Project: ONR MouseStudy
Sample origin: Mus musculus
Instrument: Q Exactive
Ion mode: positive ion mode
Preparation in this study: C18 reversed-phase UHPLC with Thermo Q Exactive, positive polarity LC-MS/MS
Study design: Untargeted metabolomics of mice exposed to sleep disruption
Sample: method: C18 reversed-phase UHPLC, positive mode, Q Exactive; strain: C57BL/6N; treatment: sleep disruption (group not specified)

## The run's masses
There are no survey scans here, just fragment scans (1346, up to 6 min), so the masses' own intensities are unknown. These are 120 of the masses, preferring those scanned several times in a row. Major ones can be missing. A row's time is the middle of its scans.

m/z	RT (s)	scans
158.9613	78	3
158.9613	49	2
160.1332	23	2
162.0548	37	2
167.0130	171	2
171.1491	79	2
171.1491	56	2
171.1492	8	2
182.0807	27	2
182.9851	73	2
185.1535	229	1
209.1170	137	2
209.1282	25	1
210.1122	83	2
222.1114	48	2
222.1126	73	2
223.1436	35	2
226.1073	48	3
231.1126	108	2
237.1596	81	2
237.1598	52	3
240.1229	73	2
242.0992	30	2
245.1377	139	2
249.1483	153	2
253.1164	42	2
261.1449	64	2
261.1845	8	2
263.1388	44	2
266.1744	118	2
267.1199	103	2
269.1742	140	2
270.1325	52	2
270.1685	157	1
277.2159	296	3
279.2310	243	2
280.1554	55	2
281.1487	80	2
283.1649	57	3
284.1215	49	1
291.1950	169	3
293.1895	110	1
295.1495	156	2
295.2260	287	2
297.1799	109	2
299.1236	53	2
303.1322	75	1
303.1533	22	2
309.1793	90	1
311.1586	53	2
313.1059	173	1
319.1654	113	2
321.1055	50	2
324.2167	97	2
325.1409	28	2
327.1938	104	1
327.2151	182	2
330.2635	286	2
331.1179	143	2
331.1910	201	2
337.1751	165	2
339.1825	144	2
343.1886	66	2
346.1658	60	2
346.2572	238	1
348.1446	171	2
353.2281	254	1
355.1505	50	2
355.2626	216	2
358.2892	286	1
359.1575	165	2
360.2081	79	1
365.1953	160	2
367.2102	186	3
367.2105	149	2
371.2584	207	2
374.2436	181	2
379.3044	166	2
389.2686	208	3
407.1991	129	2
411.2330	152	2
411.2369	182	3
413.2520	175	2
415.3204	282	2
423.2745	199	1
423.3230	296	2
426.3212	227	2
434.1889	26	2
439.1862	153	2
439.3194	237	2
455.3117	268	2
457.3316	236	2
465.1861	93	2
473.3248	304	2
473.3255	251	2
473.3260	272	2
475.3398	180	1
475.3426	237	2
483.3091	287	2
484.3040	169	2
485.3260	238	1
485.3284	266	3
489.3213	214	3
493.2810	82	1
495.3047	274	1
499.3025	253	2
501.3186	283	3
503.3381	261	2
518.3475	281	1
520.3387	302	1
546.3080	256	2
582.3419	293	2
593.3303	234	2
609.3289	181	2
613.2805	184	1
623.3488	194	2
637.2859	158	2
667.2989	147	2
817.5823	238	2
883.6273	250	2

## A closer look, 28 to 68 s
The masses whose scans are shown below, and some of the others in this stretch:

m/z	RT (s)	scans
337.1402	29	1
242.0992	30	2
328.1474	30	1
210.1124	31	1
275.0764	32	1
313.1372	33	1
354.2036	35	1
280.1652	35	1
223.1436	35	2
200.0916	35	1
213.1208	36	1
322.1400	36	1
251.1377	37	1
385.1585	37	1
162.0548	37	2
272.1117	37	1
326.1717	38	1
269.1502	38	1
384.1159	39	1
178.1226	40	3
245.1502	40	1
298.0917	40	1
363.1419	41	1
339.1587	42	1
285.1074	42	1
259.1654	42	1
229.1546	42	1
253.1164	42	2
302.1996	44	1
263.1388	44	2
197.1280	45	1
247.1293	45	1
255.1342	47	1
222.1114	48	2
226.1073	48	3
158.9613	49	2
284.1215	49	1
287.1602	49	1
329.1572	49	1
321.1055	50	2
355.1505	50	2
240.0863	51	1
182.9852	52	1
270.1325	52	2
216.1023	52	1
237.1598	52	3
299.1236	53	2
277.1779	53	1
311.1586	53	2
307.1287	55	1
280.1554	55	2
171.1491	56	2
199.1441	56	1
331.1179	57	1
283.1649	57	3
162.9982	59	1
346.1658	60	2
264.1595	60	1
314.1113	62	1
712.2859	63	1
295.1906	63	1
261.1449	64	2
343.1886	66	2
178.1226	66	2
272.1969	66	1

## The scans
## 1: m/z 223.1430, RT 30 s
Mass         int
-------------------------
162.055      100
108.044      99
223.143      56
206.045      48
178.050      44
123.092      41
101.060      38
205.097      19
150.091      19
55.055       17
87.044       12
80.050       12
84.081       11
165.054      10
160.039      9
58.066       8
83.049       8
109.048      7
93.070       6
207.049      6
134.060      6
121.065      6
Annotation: Ion formula probably C12H19N2O2+. A better scan would help confirm this. Estimated probability 0.79.
Peak assignments: 223.143 C12H19N2O2+ precursor; 150.091 C9H12NO+ (loss of C3H7NO); 134.060 C8H8NO+ (loss of C4H11NO); 123.092 C7H11N2+ (loss of C5H8O2); 121.065 C8H9O+ (loss of C4H10N2O); 108.044 C6H6NO+ (loss of C6H13NO); 101.060 C5H9O2+ (loss of C7H10N2); 93.070 C7H9+ (loss of C5H10N2O2); 87.044 C4H7O2+ (loss of C8H12N2); 84.081 C5H10N+ (loss of C7H9NO2); 83.049 C5H7O+ (loss of C7H12N2O); 80.050 C5H6N+ (loss of C7H13NO2); 58.066 C3H8N+ (loss of C9H11NO2); 55.055 C4H7+ (loss of C8H12N2O2)

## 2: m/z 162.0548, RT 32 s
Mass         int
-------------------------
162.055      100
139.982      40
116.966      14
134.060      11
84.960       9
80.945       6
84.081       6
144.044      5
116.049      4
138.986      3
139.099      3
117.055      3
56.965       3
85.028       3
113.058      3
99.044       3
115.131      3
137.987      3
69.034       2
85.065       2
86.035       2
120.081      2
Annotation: Likely formula C9H7NO2 ([M+H]+, ion C9H8NO2+).

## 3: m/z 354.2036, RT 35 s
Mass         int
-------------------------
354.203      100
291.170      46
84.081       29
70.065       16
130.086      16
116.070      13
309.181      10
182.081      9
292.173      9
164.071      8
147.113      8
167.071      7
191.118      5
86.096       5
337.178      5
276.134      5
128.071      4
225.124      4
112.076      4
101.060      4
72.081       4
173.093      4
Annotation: Ion formula probably C17H28N3O5+. The call may need more than this one scan. Estimated probability 0.50.
Peak assignments: 354.203 C17H28N3O5+ precursor; 337.178 C17H25N2O5+ (loss of NH3); 309.181 C16H25N2O4+ (loss of CH3NO); 291.170 C16H23N2O3+ (loss of CH5NO2); 276.134 C14H18N3O3+; 225.124 C11H17N2O3+ (loss of C6H11NO2); 191.118 C11H15N2O+ (loss of C6H13NO4); 182.081 C9H12NO3+ (loss of C8H16N2O2); 173.093 C7H13N2O3+ (loss of C10H15NO2); 167.071 C9H11O3+ (loss of C8H17N3O2); 164.071 C9H10NO2+ (loss of C8H18N2O3); 147.113 C6H15N2O2+; 130.086 C6H12NO2+; 128.071 C6H10NO2+; 116.070 C5H10NO2+; 112.076 C6H10NO+; 101.060 C5H9O2+; 86.096 C5H12N+; 84.081 C5H10N+; 72.081 C4H10N+; 70.065 C4H8N+

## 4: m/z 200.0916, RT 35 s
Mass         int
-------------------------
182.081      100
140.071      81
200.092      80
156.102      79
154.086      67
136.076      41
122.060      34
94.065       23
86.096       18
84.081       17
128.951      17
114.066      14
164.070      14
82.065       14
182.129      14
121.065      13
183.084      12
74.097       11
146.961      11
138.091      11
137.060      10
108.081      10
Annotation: Ion formula C9H14NO4+; adduct and structure open. Estimated probability 1.00.
Peak assignments: 200.092 C9H14NO4+ precursor; 182.081 C9H12NO3+ (loss of H2O); 164.070 C9H10NO2+ (loss of 2 H2O); 156.102 C8H14NO2+ (loss of CO2); 154.086 C8H12NO2+ (loss of CH2O2); 140.071 C7H10NO2+ (loss of C2H4O2); 138.091 C8H12NO+ (loss of CH2O3); 137.060 C8H9O2+ (loss of CH5NO2); 136.076 C8H10NO+ (loss of CH2O2 + H2O); 122.060 C7H8NO+ (loss of C2H6O3); 121.065 C8H9O+ (loss of CH5NO3); 108.081 C7H10N+ (loss of C2H4O4); 94.065 C6H8N+ (loss of C3H6O4); 86.096 C5H12N+ (loss of C4H2O4); 84.081 C5H10N+ (loss of C4H4O4); 82.065 C5H8N+ (loss of C4H6O4)

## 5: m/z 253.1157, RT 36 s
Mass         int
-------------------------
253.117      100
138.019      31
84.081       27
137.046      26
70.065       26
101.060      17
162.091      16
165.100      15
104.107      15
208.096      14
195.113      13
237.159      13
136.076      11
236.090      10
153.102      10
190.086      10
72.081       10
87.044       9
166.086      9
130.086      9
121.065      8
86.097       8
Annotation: [M+Na]+ of C10H18N2O4; best candidate, uncertain: N,N'-Diacetyl-lysine, CC(=O)NCCCCC(NC(C)=O)C(=O)O. Estimated probability 0.62.
Ranked candidates for C10H18N2O4 [M+Na]+: N,N'-Diacetyl-lysine, CC(=O)NCCCCC(NC(C)=O)C(=O)O: 62%; none of these: 38%
Peak assignments: 253.117 C10H18N2NaO4+ precursor; 236.090 C10H15NNaO4+ (loss of NH3); 195.113 C10H15N2O2+; 166.086 C9H12NO2+; 165.100 C7H14N2NaO+ (loss of C3H4O3); 162.091 C10H12NO+; 153.102 C8H13N2O+ (loss of C2H5NaO3); 138.019 C6H4NO3+; 136.076 C8H10NO+; 130.086 C6H12NO2+ (loss of C4H6NNaO2); 121.065 C8H9O+; 104.107 C5H14NO+ (loss of C5H4NNaO3); 101.060 C5H9O2+ (loss of C5H9N2NaO2); 87.044 C4H7O2+ (loss of C6H11N2NaO2); 86.097 C5H12N+ (loss of C5H6NNaO4); 84.081 C5H10N+ (loss of C5H8NNaO4); 72.081 C4H10N+ (loss of C6H8NNaO4); 70.065 C4H8N+ (loss of C6H10NNaO4)

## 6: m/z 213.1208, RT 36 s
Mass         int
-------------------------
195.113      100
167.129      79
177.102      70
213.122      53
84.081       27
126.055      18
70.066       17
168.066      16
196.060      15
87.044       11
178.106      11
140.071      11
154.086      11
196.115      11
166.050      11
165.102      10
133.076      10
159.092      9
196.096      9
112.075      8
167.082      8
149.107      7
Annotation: Small ions: 87.044 C4H7O2+, 84.081 C5H10N+, 70.066 C4H8N+.

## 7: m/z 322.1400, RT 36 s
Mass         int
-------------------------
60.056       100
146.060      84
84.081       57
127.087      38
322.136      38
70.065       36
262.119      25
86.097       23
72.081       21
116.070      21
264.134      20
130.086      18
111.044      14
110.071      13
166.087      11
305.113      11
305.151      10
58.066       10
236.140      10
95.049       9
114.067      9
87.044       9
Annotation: Ion formula probably C15H20N3O5+. Estimated probability 0.53.
Peak assignments: 322.136 C15H20N3O5+ precursor; 305.113 C15H17N2O5+ (loss of NH3); 264.134 C13H18N3O3+ (loss of C2H2O2); 262.119 C13H16N3O3+ (loss of C2H4O2); 236.140 C12H18N3O2+ (loss of C3H2O3); 166.087 C9H12NO2+ (loss of C6H8N2O3); 146.060 C9H8NO+ (loss of C6H12N2O4); 130.086 C6H12NO2+ (loss of C9H8N2O3); 127.087 C6H11N2O+ (loss of C9H9NO4); 116.070 C5H10NO2+; 114.067 C4H8N3O+; 111.044 C6H7O2+; 110.071 C5H8N3+; 95.049 C6H7O+; 87.044 C4H7O2+; 86.097 C5H12N+; 84.081 C5H10N+; 72.081 C4H10N+; 70.065 C4H8N+; 58.066 C3H8N+

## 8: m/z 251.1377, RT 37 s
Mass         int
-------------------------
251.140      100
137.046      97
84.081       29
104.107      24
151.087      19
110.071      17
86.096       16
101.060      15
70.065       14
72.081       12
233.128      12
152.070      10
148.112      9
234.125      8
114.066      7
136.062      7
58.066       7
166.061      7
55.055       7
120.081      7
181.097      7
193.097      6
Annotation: Losses from the precursor: H2O to 233.128. Small ions: 148.112 C10H14N+, 120.081 C8H10N+, 104.107 C5H14NO+, 86.096 C5H12N+, 84.081 C5H10N+, 72.081 C4H10N+, 70.065 C4H8N+, 58.066 C3H8N+, 55.055 C4H7+.

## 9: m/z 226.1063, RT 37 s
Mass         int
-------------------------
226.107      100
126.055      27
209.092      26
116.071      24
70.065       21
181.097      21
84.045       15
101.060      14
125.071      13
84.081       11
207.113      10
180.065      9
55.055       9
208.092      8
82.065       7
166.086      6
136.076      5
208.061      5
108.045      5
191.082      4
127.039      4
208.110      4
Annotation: Likely formula C11H15NO4 ([M+H]+, ion C11H16NO4+). Estimated probability 0.80.
Peak assignments: 226.107 C11H16NO4+ precursor; 180.065 C9H10NO3+ (loss of C2H6O); 166.086 C9H12NO2+ (loss of C2H4O2); 136.076 C8H10NO+ (loss of C3H6O3); 127.039 C6H7O3+ (loss of C5H9NO); 126.055 C6H8NO2+ (loss of C5H8O2); 116.071 C5H10NO2+ (loss of C6H6O2); 108.045 C6H6NO+ (loss of C5H10O3); 101.060 C5H9O2+ (loss of C6H7NO2); 84.081 C5H10N+ (loss of C6H6O4); 84.045 C4H6NO+ (loss of C7H10O3); 82.065 C5H8N+ (loss of C6H8O4); 70.065 C4H8N+ (loss of C7H8O4); 55.055 C4H7+ (loss of C7H9NO4)

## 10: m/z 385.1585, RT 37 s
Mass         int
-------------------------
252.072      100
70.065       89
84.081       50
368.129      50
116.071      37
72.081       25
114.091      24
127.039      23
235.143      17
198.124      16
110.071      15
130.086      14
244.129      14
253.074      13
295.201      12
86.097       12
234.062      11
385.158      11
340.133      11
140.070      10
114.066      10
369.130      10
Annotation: Small ions: 127.039 C6H7O3+, 116.071 C5H10NO2+, 114.066 C4H8N3O+, 86.097 C5H12N+, 84.081 C5H10N+, 72.081 C4H10N+, 70.065 C4H8N+. Formula candidates: C16H22N6NaO4+, score 0.11.

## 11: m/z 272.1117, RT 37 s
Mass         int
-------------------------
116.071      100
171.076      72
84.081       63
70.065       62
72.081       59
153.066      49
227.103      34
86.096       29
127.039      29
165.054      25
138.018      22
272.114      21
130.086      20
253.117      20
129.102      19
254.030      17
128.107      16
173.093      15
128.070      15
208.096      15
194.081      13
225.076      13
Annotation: Losses from the precursor: CH2O2 + H2O to 208.096. Small ions: 127.039 C6H7O3+, 116.071 C5H10NO2+, 86.096 C5H12N+, 84.081 C5H10N+, 72.081 C4H10N+, 70.065 C4H8N+.

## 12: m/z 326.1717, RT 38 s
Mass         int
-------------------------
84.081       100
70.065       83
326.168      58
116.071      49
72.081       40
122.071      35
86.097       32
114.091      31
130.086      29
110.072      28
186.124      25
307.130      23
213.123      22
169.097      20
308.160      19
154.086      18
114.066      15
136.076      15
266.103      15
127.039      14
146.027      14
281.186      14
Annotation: Formula candidates: C15H24N3O5+, score 0.84. If right, neutral C15H23N3O5, [M+H]+. If C15H24N3O5+: assigned ions: 308.160 C15H22N3O4+, 266.103 C13H16NO5+, 213.123 C10H17N2O3+, 186.124 C8H16N3O2+, 169.097 C8H13N2O2+, 154.086 C8H12NO2+, 136.076 C8H10NO+, 130.086 C6H12NO2+, 127.039 C6H7O3+, 122.071 C6H8N3+, 116.071 C5H10NO2+, 114.091 C6H12NO+, 114.066 C4H8N3O+, 110.072 C5H8N3+, 86.097 C5H12N+, 84.081 C5H10N+, 72.081 C4H10N+, 70.065 C4H8N+.

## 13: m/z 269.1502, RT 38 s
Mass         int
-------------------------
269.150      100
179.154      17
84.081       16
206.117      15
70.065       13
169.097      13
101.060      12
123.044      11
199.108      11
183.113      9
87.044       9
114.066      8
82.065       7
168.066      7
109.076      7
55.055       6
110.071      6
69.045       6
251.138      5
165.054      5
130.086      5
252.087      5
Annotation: Ion formula probably C13H21N2O4+. A better scan would help confirm this. Estimated probability 0.59.
Peak assignments: 269.150 C13H21N2O4+ precursor; 251.138 C13H19N2O3+ (loss of H2O); 206.117 C12H16NO2+ (loss of CH5NO2); 199.108 C9H15N2O3+ (loss of C4H6O); 183.113 C9H15N2O2+ (loss of C4H6O2); 179.154 C11H19N2+ (loss of C2H2O4); 169.097 C8H13N2O2+ (loss of C5H8O2); 168.066 C8H10NO3+ (loss of C5H11NO); 165.054 C9H9O3+ (loss of C4H12N2O); 130.086 C6H12NO2+ (loss of C7H9NO2); 123.044 C7H7O2+ (loss of C6H14N2O2); 109.076 C6H9N2+ (loss of C7H12O4); 101.060 C5H9O2+ (loss of C8H12N2O2); 87.044 C4H7O2+ (loss of C9H14N2O2); 84.081 C5H10N+ (loss of C8H11NO4); 82.065 C5H8N+ (loss of C8H13NO4); 70.065 C4H8N+ (loss of C9H13NO4); 69.045 C3H5N2+; 55.055 C4H7+

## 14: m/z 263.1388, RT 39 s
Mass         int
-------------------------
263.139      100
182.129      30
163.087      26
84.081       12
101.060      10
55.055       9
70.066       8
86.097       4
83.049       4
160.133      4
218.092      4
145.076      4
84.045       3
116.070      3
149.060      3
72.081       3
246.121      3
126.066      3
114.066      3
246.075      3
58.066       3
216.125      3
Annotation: Likely formula C14H18N2O3 ([M+H]+, ion C14H19N2O3+). A better scan would help confirm this. Estimated probability 0.73.
Peak assignments: 263.139 C14H19N2O3+ precursor; 163.087 C9H11N2O+ (loss of C5H8O2); 149.060 C9H9O2+ (loss of C5H10N2O); 145.076 C9H9N2+ (loss of C5H10O3); 116.070 C5H10NO2+ (loss of C9H9NO); 101.060 C5H9O2+ (loss of C9H10N2O); 86.097 C5H12N+ (loss of C9H7NO3); 84.081 C5H10N+ (loss of C9H9NO3); 84.045 C4H6NO+ (loss of C10H13NO2); 83.049 C5H7O+ (loss of C9H12N2O2); 72.081 C4H10N+ (loss of C10H9NO3); 70.066 C4H8N+ (loss of C10H11NO3); 58.066 C3H8N+; 55.055 C4H7+

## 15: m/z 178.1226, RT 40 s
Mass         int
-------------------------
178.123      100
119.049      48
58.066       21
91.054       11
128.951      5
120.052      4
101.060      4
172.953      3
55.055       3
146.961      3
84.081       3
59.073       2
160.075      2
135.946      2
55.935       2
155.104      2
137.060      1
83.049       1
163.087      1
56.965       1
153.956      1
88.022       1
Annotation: [M]+ of C11H16NO; a weak lead is trimethyl(phenacyl)azanium, C[N+](C)(C)CC(=O)c1ccccc1 or something close to it. Estimated probability 0.51.
Ranked candidates for C11H16NO [M]+: trimethyl(phenacyl)azanium, C[N+](C)(C)CC(=O)c1ccccc1: 43%; none of these: 57%
Peak assignments: 178.123 C11H16NO+ precursor; 119.049 C8H7O+ (loss of C3H9N); 91.054 C7H7+ (loss of C4H9NO); 84.081 C5H10N+ (loss of C6H6O); 58.066 C3H8N+ (loss of C8H8O); 55.055 C4H7+ (loss of C7H9NO)

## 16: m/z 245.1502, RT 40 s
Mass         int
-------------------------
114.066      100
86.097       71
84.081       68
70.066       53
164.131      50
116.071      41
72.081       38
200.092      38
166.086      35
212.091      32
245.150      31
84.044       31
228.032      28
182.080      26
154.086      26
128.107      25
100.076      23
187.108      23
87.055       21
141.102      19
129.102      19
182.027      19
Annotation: Likely formula C11H20N2O4 ([M+H]+, ion C11H21N2O4+). Estimated probability 0.81. Class: Carboxylic acids and derivatives. A better scan would help confirm this.
Peak assignments: 245.150 C11H21N2O4+ precursor; 200.092 C9H14NO4+ (loss of C2H7N); 187.108 C8H15N2O3+ (loss of C3H6O); 182.080 C9H12NO3+; 166.086 C9H12NO2+; 164.131 C10H16N2+•; 154.086 C8H12NO2+ (loss of C3H9NO2); 141.102 C7H13N2O+ (loss of C4H8O3); 129.102 C6H13N2O+ (loss of C5H8O3); 128.107 C7H14NO+ (loss of C4H7NO3); 116.071 C5H10NO2+ (loss of C6H11NO2); 100.076 C5H10NO+ (loss of C6H11NO3); 87.055 C3H7N2O+ (loss of C8H14O3); 86.097 C5H12N+ (loss of C6H9NO4); 84.081 C5H10N+ (loss of C6H11NO4); 84.044 C4H6NO+ (loss of C7H15NO3); 72.081 C4H10N+ (loss of C7H11NO4); 70.066 C4H8N+ (loss of C7H13NO4)

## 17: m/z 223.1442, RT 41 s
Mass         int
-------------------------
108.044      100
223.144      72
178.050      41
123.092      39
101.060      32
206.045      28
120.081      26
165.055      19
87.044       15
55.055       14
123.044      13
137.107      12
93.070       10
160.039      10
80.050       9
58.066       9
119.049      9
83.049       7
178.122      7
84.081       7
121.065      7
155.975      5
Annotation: Ion formula probably C12H19N2O2+. Estimated probability 0.74.
Peak assignments: 223.144 C12H19N2O2+ precursor; 178.122 C11H16NO+ (loss of CH3NO); 137.107 C8H13N2+ (loss of C4H6O2); 123.092 C7H11N2+ (loss of C5H8O2); 123.044 C7H7O2+ (loss of C5H12N2); 121.065 C8H9O+ (loss of C4H10N2O); 120.081 C8H10N+ (loss of C4H9NO2); 119.049 C8H7O+ (loss of C4H12N2O); 108.044 C6H6NO+ (loss of C6H13NO); 101.060 C5H9O2+ (loss of C7H10N2); 93.070 C7H9+ (loss of C5H10N2O2); 87.044 C4H7O2+ (loss of C8H12N2); 84.081 C5H10N+ (loss of C7H9NO2); 83.049 C5H7O+ (loss of C7H12N2O); 80.050 C5H6N+ (loss of C7H13NO2); 58.066 C3H8N+ (loss of C9H11NO2); 55.055 C4H7+ (loss of C8H12N2O2)

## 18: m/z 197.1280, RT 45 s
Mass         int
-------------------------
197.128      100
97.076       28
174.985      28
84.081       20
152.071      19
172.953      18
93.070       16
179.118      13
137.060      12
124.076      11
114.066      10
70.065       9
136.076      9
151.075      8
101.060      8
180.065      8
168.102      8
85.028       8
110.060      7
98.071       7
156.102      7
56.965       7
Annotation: Ion formula probably C10H17N2O2+. Estimated probability 0.89.
Peak assignments: 197.128 C10H17N2O2+ precursor; 179.118 C10H15N2O+ (loss of H2O); 168.102 C9H14NO2+ (loss of CH3N); 156.102 C8H14NO2+ (loss of C2H3N); 152.071 C8H10NO2+ (loss of C2H7N); 151.075 C9H11O2+ (loss of CH6N2); 137.060 C8H9O2+ (loss of C2H8N2); 136.076 C8H10NO+ (loss of C2H7NO); 124.076 C7H10NO+ (loss of C3H7NO); 110.060 C6H8NO+ (loss of C4H9NO); 101.060 C5H9O2+ (loss of C5H8N2); 97.076 C5H9N2+ (loss of C5H8O2); 93.070 C7H9+ (loss of C3H8N2O2); 85.028 C4H5O2+ (loss of C6H12N2); 84.081 C5H10N+ (loss of C5H7NO2); 70.065 C4H8N+ (loss of C6H9NO2)

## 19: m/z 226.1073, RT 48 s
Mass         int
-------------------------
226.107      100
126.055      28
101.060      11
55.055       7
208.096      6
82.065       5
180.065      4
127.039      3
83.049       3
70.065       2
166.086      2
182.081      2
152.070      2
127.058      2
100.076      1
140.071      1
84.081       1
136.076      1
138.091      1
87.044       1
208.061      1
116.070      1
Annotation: Ion formula C11H16NO4+; adduct and structure open. Estimated probability 1.00.
Peak assignments: 226.107 C11H16NO4+ precursor; 208.096 C11H14NO3+ (loss of H2O); 182.081 C9H12NO3+ (loss of C2H4O); 180.065 C9H10NO3+ (loss of C2H6O); 166.086 C9H12NO2+ (loss of C2H4O2); 152.070 C8H10NO2+ (loss of C3H6O2); 140.071 C7H10NO2+ (loss of C4H6O2); 136.076 C8H10NO+ (loss of C3H6O3); 127.039 C6H7O3+ (loss of C5H9NO); 126.055 C6H8NO2+ (loss of C5H8O2); 101.060 C5H9O2+ (loss of C6H7NO2); 100.076 C5H10NO+ (loss of C6H6O3); 84.081 C5H10N+ (loss of C6H6O4); 83.049 C5H7O+ (loss of C6H9NO3); 82.065 C5H8N+ (loss of C6H8O4); 70.065 C4H8N+ (loss of C7H8O4); 55.055 C4H7+ (loss of C7H9NO4)

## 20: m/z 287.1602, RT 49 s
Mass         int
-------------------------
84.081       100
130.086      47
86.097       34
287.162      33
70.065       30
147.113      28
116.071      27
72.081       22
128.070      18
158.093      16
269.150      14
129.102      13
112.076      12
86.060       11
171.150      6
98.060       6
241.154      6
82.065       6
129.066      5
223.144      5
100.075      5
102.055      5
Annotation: Likely formula C13H22N2O5 ([M+H]+, ion C13H23N2O5+). Estimated probability 0.72. Class: Carboxylic acids and derivatives.
Peak assignments: 287.162 C13H23N2O5+ precursor; 269.150 C13H21N2O4+ (loss of H2O); 241.154 C12H21N2O3+ (loss of CH2O2); 223.144 C12H19N2O2+ (loss of CH2O2 + H2O); 171.150 C9H19N2O+ (loss of C4H4O4); 147.113 C6H15N2O2+ (loss of C7H8O3); 130.086 C6H12NO2+ (loss of C7H11NO3); 129.102 C6H13N2O+ (loss of C7H10O4); 129.066 C5H9N2O2+ (loss of C8H14O3); 128.070 C6H10NO2+ (loss of C7H13NO3); 116.071 C5H10NO2+ (loss of C8H13NO3); 112.076 C6H10NO+ (loss of C7H13NO4); 102.055 C4H8NO2+ (loss of C9H15NO3); 100.075 C5H10NO+ (loss of C8H13NO4); 98.060 C5H8NO+ (loss of C8H15NO4); 86.097 C5H12N+; 86.060 C4H8NO+; 84.081 C5H10N+; 82.065 C5H8N+; 72.081 C4H10N+; 70.065 C4H8N+

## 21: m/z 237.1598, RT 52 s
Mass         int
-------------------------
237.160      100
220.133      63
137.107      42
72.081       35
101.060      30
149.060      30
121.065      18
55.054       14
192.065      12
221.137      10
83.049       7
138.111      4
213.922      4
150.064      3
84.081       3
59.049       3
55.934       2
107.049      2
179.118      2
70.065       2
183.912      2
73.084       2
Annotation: Likely formula C13H20N2O2 ([M+H]+, ion C13H21N2O2+). Estimated probability 0.84.
Ranked candidates for C13H20N2O2 [M+H]+: N-(4-aminobutyl)-3-(4-hydroxyphenyl)propanimidic acid, NCCCCNC(=O)CCc1ccc(O)cc1: 23%; N-(4-aminobutyl)-3-(2-hydroxyphenyl)propanamide, NCCCCNC(=O)CCc1ccccc1O: 12%; none of these: 65%
Peak assignments: 237.160 C13H21N2O2+ precursor; 220.133 C13H18NO2+ (loss of NH3); 149.060 C9H9O2+ (loss of C4H12N2); 137.107 C8H13N2+ (loss of C5H8O2); 121.065 C8H9O+ (loss of C5H12N2O); 101.060 C5H9O2+ (loss of C8H12N2); 84.081 C5H10N+ (loss of C8H11NO2); 83.049 C5H7O+ (loss of C8H14N2O); 72.081 C4H10N+ (loss of C9H11NO2); 59.049 C3H7O+ (loss of C10H14N2O); 55.054 C4H7+ (loss of C9H14N2O2)

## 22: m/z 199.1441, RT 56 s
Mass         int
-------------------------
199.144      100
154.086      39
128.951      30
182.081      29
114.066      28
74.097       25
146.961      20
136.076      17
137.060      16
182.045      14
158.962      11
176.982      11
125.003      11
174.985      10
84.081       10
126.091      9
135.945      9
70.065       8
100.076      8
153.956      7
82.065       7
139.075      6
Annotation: Ion formula probably C10H19N2O2+.

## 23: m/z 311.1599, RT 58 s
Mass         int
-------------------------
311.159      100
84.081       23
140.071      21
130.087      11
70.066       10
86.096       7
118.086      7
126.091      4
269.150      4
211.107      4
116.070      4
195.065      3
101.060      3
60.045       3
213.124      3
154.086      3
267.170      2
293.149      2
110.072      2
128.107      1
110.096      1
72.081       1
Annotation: Ion formula probably C15H23N2O5+. Estimated probability 0.72.
Peak assignments: 311.159 C15H23N2O5+ precursor; 293.149 C15H21N2O4+ (loss of H2O); 269.150 C13H21N2O4+ (loss of C2H2O); 267.170 C14H23N2O3+ (loss of CO2); 213.124 C10H17N2O3+ (loss of C5H6O2); 211.107 C10H15N2O3+ (loss of C5H8O2); 195.065 C10H11O4+ (loss of C5H12N2O); 154.086 C8H12NO2+ (loss of C7H11NO3); 140.071 C7H10NO2+ (loss of C8H13NO3); 130.087 C6H12NO2+ (loss of C9H11NO3); 128.107 C7H14NO+ (loss of C8H9NO4); 126.091 C7H12NO+ (loss of C8H11NO4); 118.086 C5H12NO2+ (loss of C10H11NO3); 116.070 C5H10NO2+ (loss of C10H13NO3); 110.096 C7H12N+; 101.060 C5H9O2+; 86.096 C5H12N+; 84.081 C5H10N+; 72.081 C4H10N+; 70.066 C4H8N+; 60.045 C2H6NO+

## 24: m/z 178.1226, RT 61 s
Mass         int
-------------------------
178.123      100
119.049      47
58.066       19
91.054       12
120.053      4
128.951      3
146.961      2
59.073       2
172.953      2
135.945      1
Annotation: Ion formula C11H16NO+; adduct and structure open. Estimated probability 1.00.
Ranked candidates for C11H16NO [M]+: (3-formylphenyl)methyl-trimethylazanium, C[N+](C)(C)Cc1cccc(C=O)c1: 34%; (2-formylphenyl)methyl-trimethylazanium, C[N+](C)(C)Cc1ccccc1C=O: 27%; trimethyl(phenacyl)azanium, C[N+](C)(C)CC(=O)c1ccccc1: 16%; (4-formylphenyl)methyl-trimethylazanium, C[N+](C)(C)Cc1ccc(C=O)cc1: 4%; none of these: 19%
Peak assignments: 178.123 C11H16NO+ precursor; 119.049 C8H7O+ (loss of C3H9N); 91.054 C7H7+ (loss of C4H9NO); 58.066 C3H8N+ (loss of C8H8O)

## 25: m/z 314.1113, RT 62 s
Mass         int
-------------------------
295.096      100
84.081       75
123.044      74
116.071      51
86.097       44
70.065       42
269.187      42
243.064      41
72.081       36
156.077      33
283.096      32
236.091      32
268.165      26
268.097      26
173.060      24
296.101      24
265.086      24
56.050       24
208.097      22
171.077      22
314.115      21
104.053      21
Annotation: Small ions: 116.071 C5H10NO2+, 86.097 C5H12N+, 84.081 C5H10N+, 72.081 C4H10N+, 70.065 C4H8N+, 56.050 C3H6N+. Formula candidates: C16H16N3O4+, score 0.12.

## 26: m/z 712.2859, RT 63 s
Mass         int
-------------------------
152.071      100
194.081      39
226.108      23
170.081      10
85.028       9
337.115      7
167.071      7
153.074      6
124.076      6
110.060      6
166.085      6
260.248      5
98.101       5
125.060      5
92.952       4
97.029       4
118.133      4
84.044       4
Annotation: Small ions: 85.028 C4H5O2+.

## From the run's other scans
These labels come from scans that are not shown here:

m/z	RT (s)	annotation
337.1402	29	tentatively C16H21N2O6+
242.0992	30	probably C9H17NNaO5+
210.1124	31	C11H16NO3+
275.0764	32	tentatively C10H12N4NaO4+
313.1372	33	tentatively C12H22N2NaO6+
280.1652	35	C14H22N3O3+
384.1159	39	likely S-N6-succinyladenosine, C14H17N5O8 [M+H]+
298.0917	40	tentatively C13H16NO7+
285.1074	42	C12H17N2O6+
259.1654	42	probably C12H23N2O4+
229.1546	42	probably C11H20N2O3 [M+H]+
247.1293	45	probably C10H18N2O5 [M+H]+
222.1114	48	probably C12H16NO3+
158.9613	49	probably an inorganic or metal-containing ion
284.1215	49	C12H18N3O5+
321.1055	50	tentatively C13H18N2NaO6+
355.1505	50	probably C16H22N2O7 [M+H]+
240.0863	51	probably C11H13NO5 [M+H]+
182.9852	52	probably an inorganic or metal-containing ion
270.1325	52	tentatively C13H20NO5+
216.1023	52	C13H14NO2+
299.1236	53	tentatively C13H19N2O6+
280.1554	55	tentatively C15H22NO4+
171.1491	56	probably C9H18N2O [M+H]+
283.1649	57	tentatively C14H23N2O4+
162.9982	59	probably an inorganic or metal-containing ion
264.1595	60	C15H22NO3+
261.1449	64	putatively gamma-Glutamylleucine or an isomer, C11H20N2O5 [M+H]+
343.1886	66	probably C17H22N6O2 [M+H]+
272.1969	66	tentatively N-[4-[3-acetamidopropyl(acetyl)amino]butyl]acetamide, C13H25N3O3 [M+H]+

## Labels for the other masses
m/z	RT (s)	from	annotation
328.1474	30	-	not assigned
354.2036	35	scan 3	tentatively C17H28N3O5+
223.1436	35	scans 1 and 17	tentatively C12H19N2O2+
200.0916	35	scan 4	C9H14NO4+
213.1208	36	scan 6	not assigned
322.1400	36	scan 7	tentatively C15H20N3O5+
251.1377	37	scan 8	not assigned
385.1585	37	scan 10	not assigned
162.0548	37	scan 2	probably C9H7NO2 [M+H]+
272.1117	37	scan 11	not assigned
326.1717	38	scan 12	not assigned
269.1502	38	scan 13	tentatively C13H21N2O4+
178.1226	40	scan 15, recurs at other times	tentatively trimethyl(phenacyl)azanium or an isomer, C11H16NO [M]+ (perhaps background, or a peak's tail)
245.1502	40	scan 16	probably C11H20N2O4 [M+H]+
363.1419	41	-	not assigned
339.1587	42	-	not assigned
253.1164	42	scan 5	tentatively N,N'-Diacetyl-lysine, C10H18N2O4 [M+Na]+
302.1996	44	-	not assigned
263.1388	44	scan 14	probably C14H18N2O3 [M+H]+
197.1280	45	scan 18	tentatively C10H17N2O2+
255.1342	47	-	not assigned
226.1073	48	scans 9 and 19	probably C11H15NO4 [M+H]+
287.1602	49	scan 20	probably C13H22N2O5 [M+H]+
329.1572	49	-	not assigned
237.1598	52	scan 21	probably C13H20N2O2 [M+H]+
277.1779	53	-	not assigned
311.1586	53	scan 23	tentatively C15H23N2O5+
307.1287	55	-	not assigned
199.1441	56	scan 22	tentatively C10H19N2O2+
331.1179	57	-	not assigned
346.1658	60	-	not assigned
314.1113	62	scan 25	not assigned
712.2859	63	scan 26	not assigned
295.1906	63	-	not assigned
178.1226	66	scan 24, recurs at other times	C11H16NO+ (perhaps background, or a peak's tail)